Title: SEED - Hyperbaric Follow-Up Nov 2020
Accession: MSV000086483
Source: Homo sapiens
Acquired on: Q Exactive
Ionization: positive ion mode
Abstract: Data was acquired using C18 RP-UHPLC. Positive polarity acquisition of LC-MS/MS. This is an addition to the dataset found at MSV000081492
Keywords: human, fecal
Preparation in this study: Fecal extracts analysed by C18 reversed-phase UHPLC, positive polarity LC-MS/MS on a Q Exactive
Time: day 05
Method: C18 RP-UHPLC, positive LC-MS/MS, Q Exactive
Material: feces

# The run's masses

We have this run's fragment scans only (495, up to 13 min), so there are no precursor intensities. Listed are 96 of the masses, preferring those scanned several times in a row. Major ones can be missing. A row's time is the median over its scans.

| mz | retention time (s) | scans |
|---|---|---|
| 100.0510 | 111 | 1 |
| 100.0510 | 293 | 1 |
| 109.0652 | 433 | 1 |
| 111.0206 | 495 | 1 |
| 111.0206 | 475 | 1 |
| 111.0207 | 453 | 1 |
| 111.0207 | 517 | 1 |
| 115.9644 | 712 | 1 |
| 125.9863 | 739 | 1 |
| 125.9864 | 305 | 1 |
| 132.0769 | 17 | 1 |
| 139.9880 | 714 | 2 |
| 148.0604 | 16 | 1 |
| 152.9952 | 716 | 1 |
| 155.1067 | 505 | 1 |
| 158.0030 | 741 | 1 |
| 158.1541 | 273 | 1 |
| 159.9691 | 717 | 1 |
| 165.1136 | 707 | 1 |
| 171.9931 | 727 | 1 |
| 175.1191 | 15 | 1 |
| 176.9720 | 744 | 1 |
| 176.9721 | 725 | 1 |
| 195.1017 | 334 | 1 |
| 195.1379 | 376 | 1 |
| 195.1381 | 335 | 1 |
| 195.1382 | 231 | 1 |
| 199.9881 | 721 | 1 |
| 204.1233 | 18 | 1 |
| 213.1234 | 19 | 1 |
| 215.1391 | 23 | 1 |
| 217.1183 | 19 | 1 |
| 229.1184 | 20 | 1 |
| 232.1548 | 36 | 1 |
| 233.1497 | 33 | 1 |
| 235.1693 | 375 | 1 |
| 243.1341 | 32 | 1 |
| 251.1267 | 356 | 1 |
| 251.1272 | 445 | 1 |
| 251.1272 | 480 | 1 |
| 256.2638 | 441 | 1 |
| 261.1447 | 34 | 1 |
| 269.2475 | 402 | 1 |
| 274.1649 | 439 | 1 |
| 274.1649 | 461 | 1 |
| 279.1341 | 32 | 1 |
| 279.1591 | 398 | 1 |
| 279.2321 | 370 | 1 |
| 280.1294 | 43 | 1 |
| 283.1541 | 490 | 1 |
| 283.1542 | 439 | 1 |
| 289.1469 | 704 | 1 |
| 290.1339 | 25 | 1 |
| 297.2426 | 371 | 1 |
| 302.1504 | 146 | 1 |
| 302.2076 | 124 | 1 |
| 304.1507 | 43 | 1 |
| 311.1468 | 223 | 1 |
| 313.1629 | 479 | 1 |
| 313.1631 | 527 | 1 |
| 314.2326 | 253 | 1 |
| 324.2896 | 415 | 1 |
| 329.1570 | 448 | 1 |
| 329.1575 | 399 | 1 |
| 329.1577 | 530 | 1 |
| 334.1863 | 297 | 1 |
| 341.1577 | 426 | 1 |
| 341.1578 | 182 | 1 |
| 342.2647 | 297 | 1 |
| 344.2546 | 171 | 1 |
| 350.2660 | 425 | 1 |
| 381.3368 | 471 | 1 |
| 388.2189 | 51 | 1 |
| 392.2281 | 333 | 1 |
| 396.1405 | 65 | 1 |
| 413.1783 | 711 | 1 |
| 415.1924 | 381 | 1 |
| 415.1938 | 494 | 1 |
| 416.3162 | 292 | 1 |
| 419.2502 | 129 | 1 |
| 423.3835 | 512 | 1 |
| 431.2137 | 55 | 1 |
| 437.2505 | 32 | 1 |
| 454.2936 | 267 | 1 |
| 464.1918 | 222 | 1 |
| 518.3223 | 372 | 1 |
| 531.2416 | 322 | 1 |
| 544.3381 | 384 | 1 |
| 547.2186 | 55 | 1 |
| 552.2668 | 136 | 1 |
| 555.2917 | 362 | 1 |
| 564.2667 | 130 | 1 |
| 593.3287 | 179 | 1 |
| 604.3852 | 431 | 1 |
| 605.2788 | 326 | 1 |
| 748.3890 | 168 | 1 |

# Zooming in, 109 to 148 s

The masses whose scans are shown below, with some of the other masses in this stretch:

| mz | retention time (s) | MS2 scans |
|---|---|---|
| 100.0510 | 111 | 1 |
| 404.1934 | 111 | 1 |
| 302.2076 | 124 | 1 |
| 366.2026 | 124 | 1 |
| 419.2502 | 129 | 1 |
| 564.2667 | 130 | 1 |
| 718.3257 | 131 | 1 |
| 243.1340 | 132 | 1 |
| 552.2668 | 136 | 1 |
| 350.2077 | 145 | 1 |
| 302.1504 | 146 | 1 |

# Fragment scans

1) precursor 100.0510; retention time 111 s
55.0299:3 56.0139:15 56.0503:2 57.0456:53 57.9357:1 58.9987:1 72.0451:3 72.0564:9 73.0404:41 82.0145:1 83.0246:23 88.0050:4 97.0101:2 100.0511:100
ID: C3H6N3O+; most likely C3H5N3O as [M+H]+. No structure assigned.
Peaks: 55.0299 C2H3N2+ (loss of CH3NO) | 56.0139 C2H2NO+ (loss of CH4N2) | 57.0456 C2H5N2+ (loss of HNCO) | 73.0404 C2H5N2O+ (loss of HCN) | 83.0246 C3H3N2O+ (loss of NH3) | 100.0511 precursor

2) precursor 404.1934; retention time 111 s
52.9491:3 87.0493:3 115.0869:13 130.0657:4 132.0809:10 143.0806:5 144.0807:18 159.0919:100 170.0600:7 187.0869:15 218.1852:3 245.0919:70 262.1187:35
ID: C19H26N5O5+; most likely C19H25N5O5 as [M+H]+. No structure assigned. Likely class: Polypeptides.
Peaks: 115.0869 C5H11N2O+ | 130.0657 C9H8N+ | 132.0809 C9H10N+ | 144.0807 C10H10N+ | 159.0919 C10H11N2+ | 170.0600 C11H8NO+ | 187.0869 C11H11N2O+ | 262.1187 C13H16N3O3+ (loss of C6H10N2O2)
Chance of each structure for C19H25N5O5 [M+H]+: CC(N)C(=O)NC(C)C(=O)NC(Cc1c[nH]c2ccccc12)C(=O)NCC(=O)O (in silico) 0.22 | something else 0.78

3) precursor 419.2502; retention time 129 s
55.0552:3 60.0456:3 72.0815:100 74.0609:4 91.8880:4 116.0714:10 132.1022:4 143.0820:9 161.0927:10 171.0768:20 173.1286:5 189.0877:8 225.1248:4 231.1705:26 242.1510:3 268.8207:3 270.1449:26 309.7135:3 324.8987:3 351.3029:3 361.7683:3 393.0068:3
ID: C18H35N4O7+; most likely C18H34N4O7 as [M+H]+. No structure assigned. Likely class: Carboxylic acids and derivatives.
Peaks: 72.0815 C4H10N+ | 116.0714 C5H10NO2+ | 132.1022 C6H14NO2+ | 143.0820 C6H11N2O2+ | 161.0927 C6H13N2O3+ | 171.0768 C7H11N2O3+ | 173.1286 C8H17N2O2+ | 189.0877 C7H13N2O4+ | 231.1705 C11H23N2O3+ (loss of C7H12N2O4) | 270.1449 C12H20N3O4+ (loss of C6H15NO3)
Chance of each structure for C18H34N4O7 [M+H]+: CC(C)CC(NC(=O)C(NC(=O)C(NC(=O)C(N)CO)C(C)O)C(C)C)C(=O)O 0.22 | CCC(C)C(NC(=O)C(NC(=O)C(NC(=O)C(N)CO)C(C)O)C(C)C)C(=O)O (in silico) 0.03 | something else 0.75

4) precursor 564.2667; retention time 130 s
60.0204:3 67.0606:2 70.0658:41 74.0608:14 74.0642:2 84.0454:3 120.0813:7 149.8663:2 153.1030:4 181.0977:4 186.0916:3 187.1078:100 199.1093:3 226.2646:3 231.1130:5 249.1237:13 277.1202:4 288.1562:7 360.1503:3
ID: Composition C26H38N5O9+; not identified further. Likely class: Polypeptides.
Peaks: 70.0658 C4H8N+ | 74.0608 C3H8NO+ | 120.0813 C8H10N+ | 187.1078 C8H15N2O3+ | 231.1130 C13H15N2O2+ | 249.1237 C13H17N2O3+ | 288.1562 C12H22N3O5+

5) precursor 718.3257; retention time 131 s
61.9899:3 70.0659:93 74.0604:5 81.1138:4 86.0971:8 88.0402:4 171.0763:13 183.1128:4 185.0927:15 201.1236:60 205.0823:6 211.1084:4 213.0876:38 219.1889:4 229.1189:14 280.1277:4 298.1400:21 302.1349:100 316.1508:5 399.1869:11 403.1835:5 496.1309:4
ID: C29H48N7O14+; most likely C29H47N7O14 as [M+H]+. No structure assigned. Likely class: Polypeptides.
Peaks: 70.0659 C4H8N+ | 74.0604 C3H8NO+ | 86.0971 C5H12N+ | 88.0402 C3H6NO2+ | 171.0763 C7H11N2O3+ | 183.1128 C9H15N2O2+ | 185.0927 C8H13N2O3+ | 201.1236 C9H17N2O3+ | 205.0823 C7H13N2O5+ | 211.1084 C10H15N2O3+ | 213.0876 C9H13N2O4+ | 229.1189 C10H17N2O4+ | 298.1400 C13H20N3O5+ | 302.1349 C12H20N3O6+ | 316.1508 C13H22N3O6+ | 399.1869 C16H31O11+
Chance of each structure for C29H47N7O14 [M+H]+: CC(C)CC(NC(=O)C(N)CC(=O)O)C(=O)NC(CO)C(=O)NC(C(=O)N1CCCC1C(=O)NC(CC(=O)O)C(=O)NC(C)C(=O)O)C(C)O (in silico) 0.14 | something else 0.86

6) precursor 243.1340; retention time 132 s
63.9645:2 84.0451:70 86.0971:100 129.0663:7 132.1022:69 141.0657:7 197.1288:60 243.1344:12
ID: C11H19N2O4+; most likely C11H18N2O4 as [M+H]+. No structure assigned. Likely class: Carboxylic acids and derivatives.
Peaks: 84.0451 C4H6NO+ (loss of C7H13NO3) | 86.0971 C5H12N+ (loss of C6H7NO4) | 129.0663 C5H9N2O2+ (loss of C6H10O2) | 132.1022 C6H14NO2+ (loss of C5H5NO2) | 141.0657 C6H9N2O2+ (loss of C5H10O2) | 197.1288 C10H17N2O2+ (loss of CH2O2) | 243.1344 precursor
Chance of each structure for C11H18N2O4 [M+H]+: 3-(5-butan-2-yl-3,6-dioxopiperazin-2-yl)propanoic acid, CCC(C)C1NC(=O)C(CCC(=O)O)NC1=O 0.04 | PyroglutamylIsoleucine, CCC(C)C(NC(=O)C1CCC(=O)N1)C(=O)O 0.04 | Pyroglutamylleucine, CC(C)CC(NC(=O)C1CCC(=O)N1)C(=O)O 0.04 | something else 0.88

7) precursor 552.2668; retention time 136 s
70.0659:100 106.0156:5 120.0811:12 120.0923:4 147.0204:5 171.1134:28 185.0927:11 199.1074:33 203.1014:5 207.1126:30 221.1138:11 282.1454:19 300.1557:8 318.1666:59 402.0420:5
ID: C25H38N5O9+; most likely C25H37N5O9 as [M+H]+. No structure assigned. Likely class: Polypeptides.
Peaks: 70.0659 C4H8N+ | 120.0811 C8H10N+ | 171.1134 C8H15N2O2+ | 185.0927 C8H13N2O3+ | 199.1074 C7H13N5O2+• | 221.1138 C8H17N2O5+ | 282.1454 C13H20N3O4+ | 300.1557 C13H22N3O5+ | 318.1666 C13H24N3O6+
Chance of each structure for C25H37N5O9 [M+H]+: CC(O)C(NC(=O)C(NC(=O)C1CCCN1C(=O)C(Cc1ccccc1)NC(=O)C(N)CO)C(C)O)C(=O)O (in silico) 0.20 | something else 0.80

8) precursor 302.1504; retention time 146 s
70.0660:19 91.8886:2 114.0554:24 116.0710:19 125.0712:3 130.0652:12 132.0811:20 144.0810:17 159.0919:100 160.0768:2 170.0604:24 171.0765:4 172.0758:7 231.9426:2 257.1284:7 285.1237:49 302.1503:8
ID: Formula C16H19N3O3, ion [M+H]+. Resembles trp-pro (NC(Cc1c[nH]c2ccccc12)C(=O)N1CCCC1C(=O)O) but not peak for peak; possibly an isomer. Compound class: Organic acids and derivatives > Carboxylic acids and derivatives.
Peaks: 132.0811 C9H10N+ (loss of C7H10N2O3) | 144.0810 C10H10N+ (loss of C6H10N2O3) | 159.0919 C10H11N2+ (loss of C6H9NO3) | 170.0604 C11H8NO+ (loss of C5H12N2O2) | 257.1284 C15H17N2O2+ (loss of CH3NO) | 285.1237 C16H17N2O3+ (loss of NH3) | 302.1503 precursor

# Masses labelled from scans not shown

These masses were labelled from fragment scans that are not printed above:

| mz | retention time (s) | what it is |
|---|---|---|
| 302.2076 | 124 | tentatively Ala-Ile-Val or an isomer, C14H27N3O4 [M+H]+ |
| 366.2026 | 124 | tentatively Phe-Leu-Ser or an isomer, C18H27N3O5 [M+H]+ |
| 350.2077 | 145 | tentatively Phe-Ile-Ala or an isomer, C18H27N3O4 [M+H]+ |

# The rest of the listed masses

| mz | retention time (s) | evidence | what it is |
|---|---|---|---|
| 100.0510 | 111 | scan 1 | probably C3H5N3O [M+H]+ |
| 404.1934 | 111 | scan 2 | probably C19H25N5O5 [M+H]+ |
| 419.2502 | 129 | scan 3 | probably C18H34N4O7 [M+H]+ |
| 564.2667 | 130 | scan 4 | C26H38N5O9+ |
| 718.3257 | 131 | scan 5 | probably C29H47N7O14 [M+H]+ |
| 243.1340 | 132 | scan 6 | probably C11H18N2O4 [M+H]+ |
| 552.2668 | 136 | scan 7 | probably C25H37N5O9 [M+H]+ |
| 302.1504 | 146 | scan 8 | tentatively trp-pro or an isomer, C16H19N3O3 [M+H]+ |